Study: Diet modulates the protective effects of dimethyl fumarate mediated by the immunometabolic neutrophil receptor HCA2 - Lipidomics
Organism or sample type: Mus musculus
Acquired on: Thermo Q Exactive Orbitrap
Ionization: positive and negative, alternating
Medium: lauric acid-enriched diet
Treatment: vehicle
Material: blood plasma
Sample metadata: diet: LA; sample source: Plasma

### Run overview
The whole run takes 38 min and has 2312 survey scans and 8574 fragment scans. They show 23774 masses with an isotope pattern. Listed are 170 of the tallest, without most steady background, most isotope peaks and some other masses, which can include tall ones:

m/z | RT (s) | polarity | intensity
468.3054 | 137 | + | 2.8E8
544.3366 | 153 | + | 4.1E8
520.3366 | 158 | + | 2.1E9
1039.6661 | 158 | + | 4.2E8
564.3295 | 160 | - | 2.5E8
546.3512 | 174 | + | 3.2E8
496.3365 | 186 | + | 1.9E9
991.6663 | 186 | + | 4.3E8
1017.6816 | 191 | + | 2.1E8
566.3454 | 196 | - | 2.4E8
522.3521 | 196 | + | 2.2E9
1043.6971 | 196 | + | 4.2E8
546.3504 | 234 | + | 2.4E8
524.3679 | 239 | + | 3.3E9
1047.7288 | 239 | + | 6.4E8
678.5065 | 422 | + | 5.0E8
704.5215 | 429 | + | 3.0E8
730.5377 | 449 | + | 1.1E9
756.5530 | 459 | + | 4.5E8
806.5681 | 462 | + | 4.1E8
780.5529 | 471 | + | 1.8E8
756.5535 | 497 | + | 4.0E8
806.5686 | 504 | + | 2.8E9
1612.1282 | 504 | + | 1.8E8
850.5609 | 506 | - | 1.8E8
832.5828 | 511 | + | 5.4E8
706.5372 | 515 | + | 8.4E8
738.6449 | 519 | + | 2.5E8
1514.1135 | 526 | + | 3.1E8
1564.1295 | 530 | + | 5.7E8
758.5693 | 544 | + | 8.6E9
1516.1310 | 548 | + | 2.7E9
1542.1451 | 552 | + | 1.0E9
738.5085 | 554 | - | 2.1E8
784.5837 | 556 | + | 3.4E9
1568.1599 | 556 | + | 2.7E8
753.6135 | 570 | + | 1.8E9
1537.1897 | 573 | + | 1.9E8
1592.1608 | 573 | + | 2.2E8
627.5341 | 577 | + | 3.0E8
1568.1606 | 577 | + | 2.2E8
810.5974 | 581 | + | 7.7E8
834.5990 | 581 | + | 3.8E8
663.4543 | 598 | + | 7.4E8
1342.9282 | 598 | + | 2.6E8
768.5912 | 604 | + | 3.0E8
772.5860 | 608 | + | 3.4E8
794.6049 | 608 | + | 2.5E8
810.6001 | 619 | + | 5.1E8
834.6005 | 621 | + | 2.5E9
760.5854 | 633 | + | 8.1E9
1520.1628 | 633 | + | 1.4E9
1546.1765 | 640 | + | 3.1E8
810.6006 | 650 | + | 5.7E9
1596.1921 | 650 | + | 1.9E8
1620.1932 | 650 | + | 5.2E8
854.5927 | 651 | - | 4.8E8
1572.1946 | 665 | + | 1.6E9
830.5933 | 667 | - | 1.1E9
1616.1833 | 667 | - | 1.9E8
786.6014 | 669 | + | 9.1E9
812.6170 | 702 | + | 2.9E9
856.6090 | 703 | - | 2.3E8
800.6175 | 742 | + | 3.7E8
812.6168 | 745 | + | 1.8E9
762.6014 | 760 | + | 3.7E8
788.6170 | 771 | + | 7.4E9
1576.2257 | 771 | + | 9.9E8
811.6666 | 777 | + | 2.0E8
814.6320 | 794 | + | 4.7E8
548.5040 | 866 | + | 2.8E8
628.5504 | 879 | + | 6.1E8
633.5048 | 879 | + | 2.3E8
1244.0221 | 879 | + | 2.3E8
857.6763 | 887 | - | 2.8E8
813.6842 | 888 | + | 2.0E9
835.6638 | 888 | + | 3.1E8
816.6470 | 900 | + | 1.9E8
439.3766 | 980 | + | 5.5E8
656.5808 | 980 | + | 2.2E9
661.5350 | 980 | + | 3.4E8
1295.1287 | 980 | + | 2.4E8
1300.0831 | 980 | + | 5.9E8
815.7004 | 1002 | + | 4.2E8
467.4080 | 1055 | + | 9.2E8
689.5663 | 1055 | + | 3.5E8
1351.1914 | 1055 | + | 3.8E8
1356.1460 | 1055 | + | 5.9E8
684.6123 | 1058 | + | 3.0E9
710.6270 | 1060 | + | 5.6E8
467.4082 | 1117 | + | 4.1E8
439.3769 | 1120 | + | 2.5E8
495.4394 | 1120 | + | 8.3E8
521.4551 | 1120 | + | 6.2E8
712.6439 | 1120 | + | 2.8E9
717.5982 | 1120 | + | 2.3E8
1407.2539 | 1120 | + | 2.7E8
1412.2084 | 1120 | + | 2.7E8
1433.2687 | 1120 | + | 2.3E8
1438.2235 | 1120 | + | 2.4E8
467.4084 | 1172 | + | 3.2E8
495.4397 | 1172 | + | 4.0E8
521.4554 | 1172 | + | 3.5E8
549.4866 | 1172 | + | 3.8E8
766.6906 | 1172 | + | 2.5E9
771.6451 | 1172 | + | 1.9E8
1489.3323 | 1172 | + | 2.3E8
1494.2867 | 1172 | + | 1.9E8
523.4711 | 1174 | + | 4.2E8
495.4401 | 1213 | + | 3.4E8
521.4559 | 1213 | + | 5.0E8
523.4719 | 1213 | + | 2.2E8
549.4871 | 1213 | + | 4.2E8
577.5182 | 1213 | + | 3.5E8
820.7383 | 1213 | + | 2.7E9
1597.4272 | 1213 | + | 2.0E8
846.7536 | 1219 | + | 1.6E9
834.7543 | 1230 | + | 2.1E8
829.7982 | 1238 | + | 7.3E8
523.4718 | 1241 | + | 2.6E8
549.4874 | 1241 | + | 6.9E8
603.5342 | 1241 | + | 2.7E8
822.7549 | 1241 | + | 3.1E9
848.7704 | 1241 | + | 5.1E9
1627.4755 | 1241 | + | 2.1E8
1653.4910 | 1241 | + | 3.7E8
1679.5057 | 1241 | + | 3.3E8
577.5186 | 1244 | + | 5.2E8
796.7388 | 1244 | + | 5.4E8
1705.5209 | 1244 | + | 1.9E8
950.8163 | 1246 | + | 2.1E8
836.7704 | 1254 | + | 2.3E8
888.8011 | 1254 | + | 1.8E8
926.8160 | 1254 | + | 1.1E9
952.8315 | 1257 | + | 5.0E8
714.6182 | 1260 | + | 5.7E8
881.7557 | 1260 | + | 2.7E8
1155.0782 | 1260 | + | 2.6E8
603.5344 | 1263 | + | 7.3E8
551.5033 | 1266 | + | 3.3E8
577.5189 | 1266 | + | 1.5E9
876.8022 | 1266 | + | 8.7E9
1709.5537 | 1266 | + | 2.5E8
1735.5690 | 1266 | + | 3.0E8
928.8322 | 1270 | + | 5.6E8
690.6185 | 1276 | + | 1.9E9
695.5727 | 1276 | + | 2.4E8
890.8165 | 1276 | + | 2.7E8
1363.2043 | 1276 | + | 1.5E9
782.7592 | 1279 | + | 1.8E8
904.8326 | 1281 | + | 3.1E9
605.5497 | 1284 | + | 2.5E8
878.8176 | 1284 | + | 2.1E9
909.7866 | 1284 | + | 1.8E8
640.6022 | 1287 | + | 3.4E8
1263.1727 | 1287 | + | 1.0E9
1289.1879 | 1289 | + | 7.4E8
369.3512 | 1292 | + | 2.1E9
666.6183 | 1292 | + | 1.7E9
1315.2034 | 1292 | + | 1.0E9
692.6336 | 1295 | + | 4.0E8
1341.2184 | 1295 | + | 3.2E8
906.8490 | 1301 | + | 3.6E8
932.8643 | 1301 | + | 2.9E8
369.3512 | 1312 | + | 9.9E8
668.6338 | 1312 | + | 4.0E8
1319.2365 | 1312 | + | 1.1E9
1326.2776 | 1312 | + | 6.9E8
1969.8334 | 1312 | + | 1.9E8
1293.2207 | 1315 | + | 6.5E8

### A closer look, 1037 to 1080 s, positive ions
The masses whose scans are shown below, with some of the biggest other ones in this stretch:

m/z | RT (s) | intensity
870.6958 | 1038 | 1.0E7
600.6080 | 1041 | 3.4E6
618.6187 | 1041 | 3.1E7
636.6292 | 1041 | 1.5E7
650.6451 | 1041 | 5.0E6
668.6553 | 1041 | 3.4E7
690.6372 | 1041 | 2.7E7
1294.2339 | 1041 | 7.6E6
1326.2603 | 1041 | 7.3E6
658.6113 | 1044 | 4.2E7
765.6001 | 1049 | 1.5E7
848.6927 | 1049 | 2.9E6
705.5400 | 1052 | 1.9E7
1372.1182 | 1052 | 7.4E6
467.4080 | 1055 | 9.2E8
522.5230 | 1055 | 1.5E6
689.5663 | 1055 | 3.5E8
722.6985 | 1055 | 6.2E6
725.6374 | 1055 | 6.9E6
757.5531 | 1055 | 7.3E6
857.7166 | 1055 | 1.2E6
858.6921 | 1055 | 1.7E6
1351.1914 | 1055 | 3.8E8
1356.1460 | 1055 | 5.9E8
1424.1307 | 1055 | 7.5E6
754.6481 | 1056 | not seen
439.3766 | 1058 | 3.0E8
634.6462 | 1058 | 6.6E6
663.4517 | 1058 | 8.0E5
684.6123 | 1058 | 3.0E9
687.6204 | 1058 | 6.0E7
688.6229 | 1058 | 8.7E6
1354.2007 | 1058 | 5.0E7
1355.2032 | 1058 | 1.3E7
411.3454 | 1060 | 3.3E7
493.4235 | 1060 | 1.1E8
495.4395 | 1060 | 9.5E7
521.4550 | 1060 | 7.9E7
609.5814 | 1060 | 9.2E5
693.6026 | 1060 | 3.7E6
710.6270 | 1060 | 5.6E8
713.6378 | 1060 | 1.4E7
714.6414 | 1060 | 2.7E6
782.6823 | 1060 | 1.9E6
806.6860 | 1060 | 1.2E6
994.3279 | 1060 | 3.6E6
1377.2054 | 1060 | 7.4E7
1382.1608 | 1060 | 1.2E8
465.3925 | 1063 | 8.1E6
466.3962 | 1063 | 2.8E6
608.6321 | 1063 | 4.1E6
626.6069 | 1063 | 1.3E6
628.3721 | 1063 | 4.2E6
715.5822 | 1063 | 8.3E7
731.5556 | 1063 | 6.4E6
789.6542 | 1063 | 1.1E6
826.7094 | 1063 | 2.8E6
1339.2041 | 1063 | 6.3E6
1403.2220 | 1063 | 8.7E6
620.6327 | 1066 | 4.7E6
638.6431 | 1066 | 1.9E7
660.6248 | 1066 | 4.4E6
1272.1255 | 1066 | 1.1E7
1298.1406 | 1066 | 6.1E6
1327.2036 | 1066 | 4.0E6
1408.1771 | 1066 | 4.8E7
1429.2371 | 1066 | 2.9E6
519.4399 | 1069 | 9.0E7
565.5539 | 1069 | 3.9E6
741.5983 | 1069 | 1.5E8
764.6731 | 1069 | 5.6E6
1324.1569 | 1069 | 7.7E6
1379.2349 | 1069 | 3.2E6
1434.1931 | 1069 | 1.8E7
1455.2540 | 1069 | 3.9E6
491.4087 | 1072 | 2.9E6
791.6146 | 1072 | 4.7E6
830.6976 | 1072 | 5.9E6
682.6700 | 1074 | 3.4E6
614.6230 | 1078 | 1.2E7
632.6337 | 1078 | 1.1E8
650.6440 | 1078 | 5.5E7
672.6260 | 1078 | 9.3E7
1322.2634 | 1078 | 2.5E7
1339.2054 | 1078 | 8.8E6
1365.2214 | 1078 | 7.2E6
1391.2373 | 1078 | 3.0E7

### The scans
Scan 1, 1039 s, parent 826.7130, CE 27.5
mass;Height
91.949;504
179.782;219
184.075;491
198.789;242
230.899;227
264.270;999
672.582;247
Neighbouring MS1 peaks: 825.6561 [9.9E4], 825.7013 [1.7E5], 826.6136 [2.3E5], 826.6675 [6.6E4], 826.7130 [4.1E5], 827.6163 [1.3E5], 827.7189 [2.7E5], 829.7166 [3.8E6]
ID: Level 3: HexCer 18:1;O2/25:0 | C49H95NO8 | [M+H]+.
Peak formulas, by exact mass: 264.270 C18H34N+; 672.582 C39H78NO7+ (loss of C10H18O)

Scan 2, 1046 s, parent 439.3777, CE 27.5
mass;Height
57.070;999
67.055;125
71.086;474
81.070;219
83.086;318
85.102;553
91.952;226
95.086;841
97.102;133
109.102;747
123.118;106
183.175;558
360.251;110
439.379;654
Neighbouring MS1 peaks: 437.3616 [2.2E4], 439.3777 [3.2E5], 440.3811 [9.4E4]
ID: The ion is C27H51O4+. Confidence 0.98. Class: Glycerolipids. May be an in-source fragment.
Peak formulas, by exact mass: 57.070 C4H9+; 67.055 C5H7+; 71.086 C5H11+; 81.070 C6H9+; 83.086 C6H11+; 85.102 C6H13+; 95.086 C7H11+; 97.102 C7H13+; 109.102 C8H13+; 123.118 C9H15+; 183.175 C12H23O+; 439.379 C27H51O4+ precursor

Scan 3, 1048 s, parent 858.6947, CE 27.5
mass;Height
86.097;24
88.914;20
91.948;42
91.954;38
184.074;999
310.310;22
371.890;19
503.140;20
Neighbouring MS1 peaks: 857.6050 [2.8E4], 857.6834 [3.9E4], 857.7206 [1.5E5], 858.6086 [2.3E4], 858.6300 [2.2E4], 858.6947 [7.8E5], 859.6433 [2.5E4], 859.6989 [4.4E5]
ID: phosphatidylcholine; PC 41:1; C49H96NO8P; [M+H]+. Sum composition; the individual chains are not resolved.
Peak formulas, by exact mass: 184.074 C5H15NO4P+

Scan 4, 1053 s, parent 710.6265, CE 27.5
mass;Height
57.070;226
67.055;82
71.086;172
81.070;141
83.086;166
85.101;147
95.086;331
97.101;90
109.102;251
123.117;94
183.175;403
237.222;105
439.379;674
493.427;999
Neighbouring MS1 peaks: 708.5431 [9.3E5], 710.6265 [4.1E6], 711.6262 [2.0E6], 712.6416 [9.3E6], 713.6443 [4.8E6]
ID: Lipid: TG 40:1 (C43H80O6, [M+NH4]+). Sum composition; the individual chains are not resolved.
Peak formulas, by exact mass: 57.070 C4H9+; 67.055 C5H7+; 71.086 C5H11+; 81.070 C6H9+; 83.086 C6H11+; 85.101 C6H13+; 95.086 C7H11+; 97.101 C7H13+; 109.102 C8H13+; 123.117 C9H15+; 183.175 C12H23O+; 237.222 C16H29O+; 439.379 C27H51O4+; 493.427 C31H57O4+

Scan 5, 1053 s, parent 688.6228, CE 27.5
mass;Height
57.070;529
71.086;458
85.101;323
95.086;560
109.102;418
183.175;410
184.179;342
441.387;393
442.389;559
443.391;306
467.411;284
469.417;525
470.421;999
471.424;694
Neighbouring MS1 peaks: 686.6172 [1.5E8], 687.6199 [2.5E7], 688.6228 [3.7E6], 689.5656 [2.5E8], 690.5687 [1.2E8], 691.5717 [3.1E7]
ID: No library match. Tentative formulas, best first: C44H82NO4+ 0.67. Under C44H82NO4+: assigned ions: 471.424 C32H55O2+, 470.421 C28H56NO4+, 467.411 C29H55O4+, 443.391 C30H51O2+, 442.389 C26H52NO4+, 183.175 C12H23O+, 109.102 C8H13+, 95.086 C7H11+, 85.101 C6H13+, 71.086 C5H11+, 57.070 C4H9+.

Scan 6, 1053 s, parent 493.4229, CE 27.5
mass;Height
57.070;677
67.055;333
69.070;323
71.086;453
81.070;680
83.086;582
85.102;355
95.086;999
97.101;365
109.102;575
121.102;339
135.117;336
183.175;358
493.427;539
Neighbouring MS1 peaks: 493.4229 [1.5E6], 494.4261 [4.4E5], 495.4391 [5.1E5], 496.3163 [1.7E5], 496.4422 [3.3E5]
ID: The ion is C31H57O4+. Confidence 1.00. Class: Glycerolipids. May be an in-source fragment.
Peak formulas, by exact mass: 57.070 C4H9+; 67.055 C5H7+; 69.070 C5H9+; 71.086 C5H11+; 81.070 C6H9+; 83.086 C6H11+; 85.102 C6H13+; 95.086 C7H11+; 97.101 C7H13+; 109.102 C8H13+; 121.102 C9H13+; 135.117 C10H15+; 183.175 C12H23O+; 493.427 C31H57O4+ precursor

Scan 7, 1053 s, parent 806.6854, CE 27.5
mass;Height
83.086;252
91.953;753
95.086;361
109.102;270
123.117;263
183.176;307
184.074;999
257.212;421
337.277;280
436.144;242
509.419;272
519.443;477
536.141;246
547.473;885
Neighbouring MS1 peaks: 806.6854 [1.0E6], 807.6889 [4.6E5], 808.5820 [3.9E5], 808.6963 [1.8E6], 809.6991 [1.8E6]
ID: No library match. Formula: undetermined. Fragments with one fitting formula: 109.102 C8H13+, 95.086 C7H11+, 83.086 C6H11+.

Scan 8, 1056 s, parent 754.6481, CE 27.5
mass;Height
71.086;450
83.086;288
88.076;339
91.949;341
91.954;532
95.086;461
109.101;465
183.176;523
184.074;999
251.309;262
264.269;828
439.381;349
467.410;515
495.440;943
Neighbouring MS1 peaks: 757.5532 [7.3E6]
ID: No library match. Tentative formulas, best first: C45H89NO5P+ 0.26. Fragments with one fitting formula: 109.101 C8H13+, 95.086 C7H11+, 88.076 C4H10NO+, 83.086 C6H11+, 71.086 C5H11+.

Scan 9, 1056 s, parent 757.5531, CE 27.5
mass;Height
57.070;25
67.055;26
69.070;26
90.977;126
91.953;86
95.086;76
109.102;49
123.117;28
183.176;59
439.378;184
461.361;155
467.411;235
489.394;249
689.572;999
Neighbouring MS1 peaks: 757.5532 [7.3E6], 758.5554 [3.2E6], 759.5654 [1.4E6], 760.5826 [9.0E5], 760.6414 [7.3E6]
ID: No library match. Tentative formulas, best first: C44H78NaO8+ 0.09. Fragments with one fitting formula: 95.086 C7H11+.

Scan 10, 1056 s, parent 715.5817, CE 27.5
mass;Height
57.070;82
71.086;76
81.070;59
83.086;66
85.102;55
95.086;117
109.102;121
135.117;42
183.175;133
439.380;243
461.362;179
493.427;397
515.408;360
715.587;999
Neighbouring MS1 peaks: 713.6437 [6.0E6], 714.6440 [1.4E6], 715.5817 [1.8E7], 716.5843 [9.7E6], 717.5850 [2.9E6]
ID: Appears at about the same time as scan 4, and together they fit one molecule, C43H80O6, as [M+NH4]+ there and [M+Na]+ here. That would make the ion C43H80NaO6+.
Peak formulas, by exact mass: 57.070 C4H9+; 71.086 C5H11+; 81.070 C6H9+; 83.086 C6H11+; 85.102 C6H13+; 95.086 C7H11+; 109.102 C8H13+; 135.117 C10H15+; 183.175 C12H23O+; 515.408 C31H56NaO4+; 715.587 C43H80NaO6+ precursor

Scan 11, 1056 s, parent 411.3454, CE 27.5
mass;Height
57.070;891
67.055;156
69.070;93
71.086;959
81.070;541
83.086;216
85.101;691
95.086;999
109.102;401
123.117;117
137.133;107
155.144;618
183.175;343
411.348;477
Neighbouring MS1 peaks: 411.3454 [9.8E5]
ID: Best ion formula, uncertain: C25H47O4+.
Peak formulas, by exact mass: 57.070 C4H9+; 67.055 C5H7+; 69.070 C5H9+; 71.086 C5H11+; 81.070 C6H9+; 83.086 C6H11+; 85.101 C6H13+; 95.086 C7H11+; 109.102 C8H13+; 123.117 C9H15+; 137.133 C10H17+; 155.144 C10H19O+; 183.175 C12H23O+; 411.348 C25H47O4+ precursor

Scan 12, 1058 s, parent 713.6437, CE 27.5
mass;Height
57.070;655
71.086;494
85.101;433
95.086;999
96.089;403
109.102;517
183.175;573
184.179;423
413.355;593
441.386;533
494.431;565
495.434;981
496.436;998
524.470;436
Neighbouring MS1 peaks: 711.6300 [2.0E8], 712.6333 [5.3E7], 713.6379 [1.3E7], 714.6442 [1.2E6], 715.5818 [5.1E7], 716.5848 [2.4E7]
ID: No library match. Formula: undetermined. Fragments with one fitting formula: 109.102 C8H13+, 95.086 C7H11+, 85.101 C6H13+, 71.086 C5H11+, 57.070 C4H9+.

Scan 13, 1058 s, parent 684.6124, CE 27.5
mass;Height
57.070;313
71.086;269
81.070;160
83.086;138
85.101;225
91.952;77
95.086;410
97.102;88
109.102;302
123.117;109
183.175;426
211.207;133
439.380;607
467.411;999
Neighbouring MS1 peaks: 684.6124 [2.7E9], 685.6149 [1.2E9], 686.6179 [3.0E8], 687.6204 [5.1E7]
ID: Level 3: TG 38:0 | C41H78O6 | [M+NH4]+.
Peak formulas, by exact mass: 57.070 C4H9+; 71.086 C5H11+; 81.070 C6H9+; 83.086 C6H11+; 85.101 C6H13+; 95.086 C7H11+; 97.102 C7H13+; 109.102 C8H13+; 123.117 C9H15+; 183.175 C12H23O+; 211.207 C14H27O+; 439.380 C27H51O4+; 467.411 C29H55O4+

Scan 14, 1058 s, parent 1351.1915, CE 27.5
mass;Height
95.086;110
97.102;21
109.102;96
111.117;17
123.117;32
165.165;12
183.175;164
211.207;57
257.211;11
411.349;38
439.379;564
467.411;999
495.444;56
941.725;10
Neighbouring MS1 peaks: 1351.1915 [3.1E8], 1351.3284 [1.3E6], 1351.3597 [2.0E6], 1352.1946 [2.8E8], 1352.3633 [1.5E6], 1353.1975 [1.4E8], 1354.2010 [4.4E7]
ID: Elutes with scan 13, and together they fit one molecule, C41H78O6, as [M+NH4]+ there and [2M+NH4]+ here. The ion is then C82H160NO12+.
Peak formulas, by exact mass: 95.086 C7H11+; 109.102 C8H13+; 183.175 C12H23O+; 211.207 C14H27O+; 439.379 C27H51O4+; 467.411 C29H55O4+; 495.444 C31H59O4+

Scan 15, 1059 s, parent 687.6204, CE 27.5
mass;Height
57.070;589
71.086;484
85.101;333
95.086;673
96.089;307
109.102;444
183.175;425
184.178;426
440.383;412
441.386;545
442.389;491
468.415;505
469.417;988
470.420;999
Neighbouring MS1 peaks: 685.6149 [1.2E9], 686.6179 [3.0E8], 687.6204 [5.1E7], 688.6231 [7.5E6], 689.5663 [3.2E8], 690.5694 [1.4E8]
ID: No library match. Formula: undetermined. Fragments with one fitting formula: 109.102 C8H13+, 95.086 C7H11+, 85.101 C6H13+, 71.086 C5H11+, 57.070 C4H9+.

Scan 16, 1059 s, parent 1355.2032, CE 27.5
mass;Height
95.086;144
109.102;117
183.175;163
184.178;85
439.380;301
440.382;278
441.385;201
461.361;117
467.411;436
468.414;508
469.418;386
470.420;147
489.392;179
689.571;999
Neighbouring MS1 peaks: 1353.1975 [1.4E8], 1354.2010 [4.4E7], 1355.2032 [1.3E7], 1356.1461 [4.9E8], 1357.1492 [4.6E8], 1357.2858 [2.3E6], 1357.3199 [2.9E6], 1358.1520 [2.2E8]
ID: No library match. Formula: undetermined. Fragments with one fitting formula: 109.102 C8H13+, 95.086 C7H11+.

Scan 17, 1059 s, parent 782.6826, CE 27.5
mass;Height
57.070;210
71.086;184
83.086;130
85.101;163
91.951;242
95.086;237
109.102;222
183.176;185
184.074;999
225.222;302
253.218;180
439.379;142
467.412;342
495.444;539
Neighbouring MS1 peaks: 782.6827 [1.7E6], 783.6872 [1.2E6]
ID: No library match. Formula: undetermined. Fragments with one fitting formula: 109.102 C8H13+, 95.086 C7H11+, 85.101 C6H13+, 83.086 C6H11+, 71.086 C5H11+, 57.070 C4H9+.

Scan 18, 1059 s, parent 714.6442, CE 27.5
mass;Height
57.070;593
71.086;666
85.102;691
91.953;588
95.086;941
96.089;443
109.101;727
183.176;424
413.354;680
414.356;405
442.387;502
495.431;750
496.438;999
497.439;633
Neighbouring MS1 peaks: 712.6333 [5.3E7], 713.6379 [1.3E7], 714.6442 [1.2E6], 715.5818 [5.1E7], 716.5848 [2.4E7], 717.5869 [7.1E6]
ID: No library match. Tentative formulas, best first: C46H84NO4+ 0.21. Fragments with one fitting formula: 109.101 C8H13+, 95.086 C7H11+, 85.102 C6H13+, 71.086 C5H11+, 57.070 C4H9+.

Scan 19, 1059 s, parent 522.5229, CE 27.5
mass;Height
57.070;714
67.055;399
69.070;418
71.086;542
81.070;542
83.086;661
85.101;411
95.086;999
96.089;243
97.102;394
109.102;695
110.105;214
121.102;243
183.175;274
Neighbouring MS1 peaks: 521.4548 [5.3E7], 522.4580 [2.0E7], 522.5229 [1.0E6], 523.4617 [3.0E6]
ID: The ion is C34H68NO2+. Confidence 0.92.
Peak formulas, by exact mass: 57.070 C4H9+; 67.055 C5H7+; 69.070 C5H9+; 71.086 C5H11+; 81.070 C6H9+; 83.086 C6H11+; 85.101 C6H13+; 95.086 C7H11+; 97.102 C7H13+; 109.102 C8H13+; 121.102 C9H13+; 183.175 C12H23O+

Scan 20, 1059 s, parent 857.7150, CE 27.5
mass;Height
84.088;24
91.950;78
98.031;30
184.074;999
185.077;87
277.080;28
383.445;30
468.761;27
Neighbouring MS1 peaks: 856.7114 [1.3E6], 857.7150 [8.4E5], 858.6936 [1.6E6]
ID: Probably PC O-42:2, C50H98NO7P, as [M+H]+. What was isolated is the M+1 isotope of that ion. Confidence 0.76.

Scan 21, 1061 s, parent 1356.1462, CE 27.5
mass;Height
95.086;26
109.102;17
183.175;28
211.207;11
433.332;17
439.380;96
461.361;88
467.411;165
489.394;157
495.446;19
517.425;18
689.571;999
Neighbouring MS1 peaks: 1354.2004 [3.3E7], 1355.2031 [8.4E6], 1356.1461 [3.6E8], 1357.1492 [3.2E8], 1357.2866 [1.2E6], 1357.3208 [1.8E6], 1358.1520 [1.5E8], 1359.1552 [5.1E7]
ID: Elutes with scan 13, and together they fit one molecule, C41H78O6, as [M+NH4]+ there and [2M+Na]+ here. The ion is then C82H156NaO12+.

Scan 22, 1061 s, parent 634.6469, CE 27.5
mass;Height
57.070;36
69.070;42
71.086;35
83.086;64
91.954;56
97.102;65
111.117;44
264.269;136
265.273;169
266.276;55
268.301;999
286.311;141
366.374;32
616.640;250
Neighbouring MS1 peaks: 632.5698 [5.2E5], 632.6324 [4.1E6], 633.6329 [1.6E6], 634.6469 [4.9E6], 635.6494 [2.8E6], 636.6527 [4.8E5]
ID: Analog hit: Cer 42:2;O2 | [M+H-H2O]+ | delta +4.0313 | +H4. Ion formula C42H84NO2+. Treat the relationship as a lead only.
Peak formulas, by exact mass: 264.269 C18H34N+; 268.301 C18H38N+; 286.311 C18H40NO+; 616.640 C42H82NO+ (loss of H2O)

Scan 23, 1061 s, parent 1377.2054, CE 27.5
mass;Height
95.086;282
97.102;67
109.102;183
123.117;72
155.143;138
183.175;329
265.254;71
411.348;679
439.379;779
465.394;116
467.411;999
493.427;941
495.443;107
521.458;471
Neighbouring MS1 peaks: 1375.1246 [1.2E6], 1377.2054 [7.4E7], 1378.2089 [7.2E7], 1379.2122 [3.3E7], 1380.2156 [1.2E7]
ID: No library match. Formula: undetermined. Fragments with one fitting formula: 123.117 C9H15+, 109.102 C8H13+, 97.102 C7H13+, 95.086 C7H11+.

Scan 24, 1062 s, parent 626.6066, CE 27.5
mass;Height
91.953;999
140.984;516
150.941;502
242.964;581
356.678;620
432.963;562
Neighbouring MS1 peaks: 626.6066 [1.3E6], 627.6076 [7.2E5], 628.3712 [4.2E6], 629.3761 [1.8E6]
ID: Reads as inorganic or metal-containing ion. Confidence 0.65.

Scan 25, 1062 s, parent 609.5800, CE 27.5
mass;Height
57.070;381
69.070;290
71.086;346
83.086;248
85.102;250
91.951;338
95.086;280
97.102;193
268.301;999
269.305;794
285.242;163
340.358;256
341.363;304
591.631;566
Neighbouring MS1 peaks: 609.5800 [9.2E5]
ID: Best ion formula, uncertain: C39H77O4+. Some main peaks are unassigned, so the spectrum may be mixed.

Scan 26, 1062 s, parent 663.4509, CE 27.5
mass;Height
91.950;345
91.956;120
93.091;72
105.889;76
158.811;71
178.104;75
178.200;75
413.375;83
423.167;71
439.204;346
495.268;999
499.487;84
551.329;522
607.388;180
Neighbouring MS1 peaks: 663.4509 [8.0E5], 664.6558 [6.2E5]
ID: Likely Tris(2,4-di-tert-butylphenyl)phosphate, CC(C)(C)c1ccc(OP(=O)(Oc2ccc(C(C)(C)C)cc2C(C)(C)C)Oc2ccc(C(C)(C)C)cc2C(C)(C)C)c(C(C)(C)C)c1 (C42H63O4P, [M+H]+). This scan alone may not settle the call. Confidence 0.74.
Peak formulas, by exact mass: 439.204 C26H32O4P+; 495.268 C30H40O4P+ (loss of C12H24); 551.329 C34H48O4P+ (loss of C8H16); 607.388 C38H56O4P+ (loss of C4H8)
Possible structures for C42H63O4P [M+H]+ (probability): 0.74 Tris(2,4-di-tert-butylphenyl)phosphate, CC(C)(C)c1ccc(OP(=O)(Oc2ccc(C(C)(C)C)cc2C(C)(C)C)Oc2ccc(C(C)(C)C)cc2C(C)(C)C)c(C(C)(C)C)c1; 0.04 tris(3,5-ditert-butylphenyl) phosphate, CC(C)(C)c1cc(OP(=O)(Oc2cc(C(C)(C)C)cc(C(C)(C)C)c2)Oc2cc(C(C)(C)C)cc(C(C)(C)C)c2)cc(C(C)(C)C)c1; 0.22 other

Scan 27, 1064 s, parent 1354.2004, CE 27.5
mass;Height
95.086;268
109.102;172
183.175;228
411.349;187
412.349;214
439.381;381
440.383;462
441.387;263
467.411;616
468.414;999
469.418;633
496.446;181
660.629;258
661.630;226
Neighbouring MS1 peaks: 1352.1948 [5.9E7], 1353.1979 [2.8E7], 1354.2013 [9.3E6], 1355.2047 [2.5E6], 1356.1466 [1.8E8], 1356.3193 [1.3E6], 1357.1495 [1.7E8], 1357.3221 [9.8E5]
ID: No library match. Formula: undetermined. Fragments with one fitting formula: 109.102 C8H13+, 95.086 C7H11+.

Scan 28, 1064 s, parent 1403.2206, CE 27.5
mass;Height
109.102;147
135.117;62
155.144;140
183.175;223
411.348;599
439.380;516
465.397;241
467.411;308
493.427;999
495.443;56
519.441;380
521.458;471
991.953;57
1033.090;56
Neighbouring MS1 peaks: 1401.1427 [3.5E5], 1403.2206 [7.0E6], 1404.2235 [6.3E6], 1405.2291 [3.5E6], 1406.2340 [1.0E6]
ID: Appears at about the same time as scan 4, and the two masses fit one molecule, C43H80O6, as [M+NH4]+ there and [2M+NH4]+ here. That would make the ion C86H164NO12+.
Peak formulas, by exact mass: 109.102 C8H13+; 135.117 C10H15+; 155.144 C10H19O+; 183.175 C12H23O+; 411.348 C25H47O4+; 439.380 C27H51O4+; 465.397 C29H53O4+; 467.411 C29H55O4+; 493.427 C31H57O4+; 495.443 C31H59O4+; 519.441 C33H59O4+

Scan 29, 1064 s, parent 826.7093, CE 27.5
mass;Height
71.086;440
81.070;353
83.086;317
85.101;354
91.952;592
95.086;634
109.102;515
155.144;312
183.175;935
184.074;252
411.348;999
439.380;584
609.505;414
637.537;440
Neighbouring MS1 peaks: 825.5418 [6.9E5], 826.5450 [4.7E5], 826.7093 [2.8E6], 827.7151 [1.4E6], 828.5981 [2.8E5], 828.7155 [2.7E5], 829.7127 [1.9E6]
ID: Best ion formula, uncertain: C49H96NO8+. This scan alone may not settle the call. Confidence 0.84.
Peak formulas, by exact mass: 71.086 C5H11+; 81.070 C6H9+; 83.086 C6H11+; 85.101 C6H13+; 95.086 C7H11+; 109.102 C8H13+; 155.144 C10H19O+; 183.175 C12H23O+; 411.348 C25H47O4+; 439.380 C27H51O4+

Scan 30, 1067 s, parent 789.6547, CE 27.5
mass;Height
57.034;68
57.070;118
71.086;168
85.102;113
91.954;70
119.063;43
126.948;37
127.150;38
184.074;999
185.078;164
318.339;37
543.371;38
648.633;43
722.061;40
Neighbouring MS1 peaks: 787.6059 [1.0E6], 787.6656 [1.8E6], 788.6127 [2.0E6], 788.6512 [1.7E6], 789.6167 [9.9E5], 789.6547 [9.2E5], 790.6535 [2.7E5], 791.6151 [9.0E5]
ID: Probably PC O-37:1, C45H90NO7P, as [M+H]+. What was isolated is the M+1 isotope of that ion. Confidence 0.77. The spectrum may be mixed.

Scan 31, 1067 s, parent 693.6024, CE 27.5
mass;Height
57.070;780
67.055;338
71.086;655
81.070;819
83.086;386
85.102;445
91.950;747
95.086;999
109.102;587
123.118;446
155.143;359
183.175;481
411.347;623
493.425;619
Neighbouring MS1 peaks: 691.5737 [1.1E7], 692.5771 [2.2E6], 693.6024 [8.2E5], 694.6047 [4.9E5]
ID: This mass peaks at the same time as that of scan 4, and the two masses fit one molecule, C43H80O6, as [M+NH4]+ there and [M+H]+ here. The ion is then C43H81O6+.
Peak formulas, by exact mass: 57.070 C4H9+; 67.055 C5H7+; 71.086 C5H11+; 81.070 C6H9+; 83.086 C6H11+; 85.102 C6H13+; 95.086 C7H11+; 109.102 C8H13+; 123.118 C9H15+; 155.143 C10H19O+; 183.175 C12H23O+; 411.347 C25H47O4+; 493.425 C31H57O4+

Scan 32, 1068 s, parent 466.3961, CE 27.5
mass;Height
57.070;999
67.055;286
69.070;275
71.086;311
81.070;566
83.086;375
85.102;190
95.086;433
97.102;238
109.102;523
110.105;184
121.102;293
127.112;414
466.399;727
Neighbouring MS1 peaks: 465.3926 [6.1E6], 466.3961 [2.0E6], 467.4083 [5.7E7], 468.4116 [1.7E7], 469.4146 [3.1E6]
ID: Best ion formula, uncertain: C29H53O4+. What was isolated is the M+1 isotope of that ion. Confidence 0.51.

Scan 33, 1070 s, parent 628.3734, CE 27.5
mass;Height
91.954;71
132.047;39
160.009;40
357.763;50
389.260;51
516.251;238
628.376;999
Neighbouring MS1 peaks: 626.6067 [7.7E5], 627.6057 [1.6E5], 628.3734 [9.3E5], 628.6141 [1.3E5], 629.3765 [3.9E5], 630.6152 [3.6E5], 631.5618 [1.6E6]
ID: Tentatively Bemotrizinol, CCCCC(CC)COc1ccc(-c2nc(-c3ccc(OC)cc3)nc(-c3ccc(OCC(CC)CCCC)cc3O)n2)c(O)c1 (C38H49N3O5, [M+H]+). Confidence 0.64. Class: Phenol ethers.
Peak formulas, by exact mass: 389.260 C26H33N2O+; 516.251 C30H34N3O5+ (loss of C8H16); 628.376 C38H50N3O5+ precursor
Possible structures for C38H49N3O5 [M+H]+ (probability): 0.64 Bemotrizinol, CCCCC(CC)COc1ccc(-c2nc(-c3ccc(OC)cc3)nc(-c3ccc(OCC(CC)CCCC)cc3O)n2)c(O)c1; 0.36 other

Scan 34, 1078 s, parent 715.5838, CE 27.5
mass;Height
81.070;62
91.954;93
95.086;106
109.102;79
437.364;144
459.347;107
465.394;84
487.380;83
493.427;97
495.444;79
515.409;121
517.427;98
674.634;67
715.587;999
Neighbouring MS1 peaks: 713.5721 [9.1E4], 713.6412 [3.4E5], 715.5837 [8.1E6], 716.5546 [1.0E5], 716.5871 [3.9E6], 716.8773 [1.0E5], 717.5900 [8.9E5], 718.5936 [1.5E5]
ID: This mass peaks at the same time as that of scan 4, and the two masses fit one molecule, C43H80O6, as [M+NH4]+ there and [M+Na]+ here. That would make the ion C43H80NaO6+.
Peak formulas, by exact mass: 81.070 C6H9+; 95.086 C7H11+; 109.102 C8H13+; 459.347 C27H48NaO4+; 487.380 C29H52NaO4+; 495.444 C31H59O4+; 515.409 C31H56NaO4+; 715.587 C43H80NaO6+ precursor

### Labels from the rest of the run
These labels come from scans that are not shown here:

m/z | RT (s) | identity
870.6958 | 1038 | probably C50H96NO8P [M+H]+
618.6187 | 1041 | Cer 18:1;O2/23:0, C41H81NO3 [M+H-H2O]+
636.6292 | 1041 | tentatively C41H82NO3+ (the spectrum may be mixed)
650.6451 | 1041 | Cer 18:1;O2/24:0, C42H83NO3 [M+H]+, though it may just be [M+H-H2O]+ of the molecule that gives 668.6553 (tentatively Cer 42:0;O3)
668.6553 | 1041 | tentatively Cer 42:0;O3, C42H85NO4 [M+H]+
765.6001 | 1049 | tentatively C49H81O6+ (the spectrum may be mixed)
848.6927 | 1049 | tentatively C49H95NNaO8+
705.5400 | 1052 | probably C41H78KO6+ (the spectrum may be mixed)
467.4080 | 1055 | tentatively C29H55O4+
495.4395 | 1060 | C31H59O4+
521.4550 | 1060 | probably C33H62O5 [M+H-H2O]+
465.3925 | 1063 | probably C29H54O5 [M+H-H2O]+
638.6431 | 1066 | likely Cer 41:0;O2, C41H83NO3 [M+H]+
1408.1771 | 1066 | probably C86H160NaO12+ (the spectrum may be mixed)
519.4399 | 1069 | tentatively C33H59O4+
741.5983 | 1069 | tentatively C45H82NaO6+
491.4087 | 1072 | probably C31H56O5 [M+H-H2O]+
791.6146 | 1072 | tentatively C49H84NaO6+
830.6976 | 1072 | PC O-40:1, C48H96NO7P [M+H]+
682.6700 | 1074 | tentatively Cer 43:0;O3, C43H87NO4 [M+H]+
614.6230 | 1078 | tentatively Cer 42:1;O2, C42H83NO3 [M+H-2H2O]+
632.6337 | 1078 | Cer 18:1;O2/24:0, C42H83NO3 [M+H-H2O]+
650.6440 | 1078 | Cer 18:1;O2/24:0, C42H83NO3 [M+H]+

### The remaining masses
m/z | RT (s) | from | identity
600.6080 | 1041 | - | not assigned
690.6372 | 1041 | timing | probably [M+Na]+ of the molecule that gives 668.6553 (tentatively Cer 42:0;O3)
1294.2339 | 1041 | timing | probably [2M+Na]+ of the molecule that gives 618.6187 (Cer 18:1;O2/23:0)
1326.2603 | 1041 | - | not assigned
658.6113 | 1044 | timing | probably [M+Na]+ of the molecule that gives 636.6292 (tentatively C41H81NO3)
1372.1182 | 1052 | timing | probably [2M+K]+ of the molecule that gives 705.5400 (C41H78O6)
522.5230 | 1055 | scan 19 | C34H68NO2+
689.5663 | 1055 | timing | probably [M+Na]+ of the molecule that gives 684.6123 (TG 38:0)
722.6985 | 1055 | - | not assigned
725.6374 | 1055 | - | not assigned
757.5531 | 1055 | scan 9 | not assigned
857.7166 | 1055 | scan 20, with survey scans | probably an isotope peak of 856.7134
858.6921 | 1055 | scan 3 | PC 41:1, C49H96NO8P [M+H]+
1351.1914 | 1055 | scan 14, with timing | probably [2M+NH4]+ of the molecule that gives 684.6123 (TG 38:0)
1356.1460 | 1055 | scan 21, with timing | probably [2M+Na]+ of the molecule that gives 684.6123 (TG 38:0)
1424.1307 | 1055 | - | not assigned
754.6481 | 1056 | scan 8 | not assigned
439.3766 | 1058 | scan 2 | C27H51O4+
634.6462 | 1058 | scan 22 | C42H84NO2+
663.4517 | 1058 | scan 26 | likely Tris(2,4-di-tert-butylphenyl)phosphate, C42H63O4P [M+H]+, usually a lab contaminant
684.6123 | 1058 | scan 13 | TG 38:0, C41H78O6 [M+NH4]+
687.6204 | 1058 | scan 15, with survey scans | probably an isotope peak of 684.6123
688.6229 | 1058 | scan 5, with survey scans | probably an isotope peak of 684.6123
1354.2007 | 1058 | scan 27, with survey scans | probably an isotope peak of 1351.1914
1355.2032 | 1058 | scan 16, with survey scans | probably an isotope peak of 1351.1914
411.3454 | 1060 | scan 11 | tentatively C25H47O4+
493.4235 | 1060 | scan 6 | C31H57O4+
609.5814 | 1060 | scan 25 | tentatively C39H77O4+ (the spectrum may be mixed)
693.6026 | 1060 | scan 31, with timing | probably [M+H]+ of the molecule that gives 710.6270 (TG 40:1)
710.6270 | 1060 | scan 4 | TG 40:1, C43H80O6 [M+NH4]+
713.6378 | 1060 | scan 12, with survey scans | probably an isotope peak of 710.6270
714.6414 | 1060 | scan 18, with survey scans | probably an isotope peak of 710.6270
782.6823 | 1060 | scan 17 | not assigned
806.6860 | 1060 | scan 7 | not assigned
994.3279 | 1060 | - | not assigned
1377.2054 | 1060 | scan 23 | not assigned
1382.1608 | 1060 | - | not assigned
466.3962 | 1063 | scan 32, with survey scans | probably an isotope peak of 465.3925
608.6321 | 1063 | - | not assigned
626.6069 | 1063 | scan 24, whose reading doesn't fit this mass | not assigned
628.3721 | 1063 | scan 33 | tentatively Bemotrizinol, C38H49N3O5 [M+H]+, usually a lab contaminant
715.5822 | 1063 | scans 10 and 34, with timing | probably [M+Na]+ of the molecule that gives 710.6270 (TG 40:1)
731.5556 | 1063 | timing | probably [M+K]+ of the molecule that gives 710.6270 (TG 40:1)
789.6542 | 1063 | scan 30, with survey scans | probably an isotope peak of 786.6590
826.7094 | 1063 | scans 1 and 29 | HexCer 18:1;O2/25:0, C49H95NO8 [M+H]+
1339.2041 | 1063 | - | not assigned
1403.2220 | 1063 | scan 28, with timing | probably [2M+NH4]+ of the molecule that gives 710.6270 (TG 40:1)
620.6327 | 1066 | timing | probably [M+H-H2O]+ of the molecule that gives 638.6431 (likely Cer 41:0;O2)
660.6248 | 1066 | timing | probably [M+Na]+ of the molecule that gives 638.6431 (likely Cer 41:0;O2)
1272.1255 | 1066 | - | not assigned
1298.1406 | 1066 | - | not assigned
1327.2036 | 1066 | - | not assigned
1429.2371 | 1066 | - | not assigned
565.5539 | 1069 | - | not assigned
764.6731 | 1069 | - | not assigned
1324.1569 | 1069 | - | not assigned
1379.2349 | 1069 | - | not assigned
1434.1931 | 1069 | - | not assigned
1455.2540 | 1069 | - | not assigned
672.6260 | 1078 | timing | probably [M+Na]+ of the molecule that gives 650.6440 (Cer 18:1;O2/24:0)
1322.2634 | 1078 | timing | probably [2M+Na]+ of the molecule that gives 650.6440 (Cer 18:1;O2/24:0)
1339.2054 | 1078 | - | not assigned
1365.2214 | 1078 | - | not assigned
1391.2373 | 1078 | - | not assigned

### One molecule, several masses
- At 1041 s, 2 masses probably come from one molecule, Cer 18:1;O2/23:0 (C41H81NO3): 618.6187 [M+H-H2O]+ and 1294.2339 [2M+Na]+.
- At 1041 s, 2 masses probably come from one molecule, tentatively Cer 42:0;O3 (C42H85NO4): 668.6553 [M+H]+ and 690.6372 [M+Na]+.
- At 1041 s, 2 masses probably come from one molecule, C41H81NO3: 636.6292 [M+H]+ and 658.6113 [M+Na]+.
- At 1052 s, 2 masses probably come from one molecule, C41H78O6: 705.5400 [M+K]+ and 1372.1182 [2M+K]+.
- At 1058 s, 4 masses probably come from one molecule, TG 38:0 (C41H78O6): 684.6123 [M+NH4]+, 689.5663 [M+Na]+, 1356.1460 [2M+Na]+ and 1351.1914 [2M+NH4]+.
- At 1060 s, 5 masses probably come from one molecule, TG 40:1 (C43H80O6): 710.6270 [M+NH4]+, 693.6026 [M+H]+, 715.5822 [M+Na]+, 731.5556 [M+K]+ and 1403.2220 [2M+NH4]+.
- At 1066 s, 3 masses probably come from one molecule, likely Cer 41:0;O2 (C41H83NO3): 638.6431 [M+H]+, 660.6248 [M+Na]+ and 620.6327 [M+H-H2O]+.
- At 1078 s, 3 masses probably come from one molecule, Cer 18:1;O2/24:0 (C42H83NO3): 650.6440 [M+H]+, 672.6260 [M+Na]+ and 1322.2634 [2M+Na]+.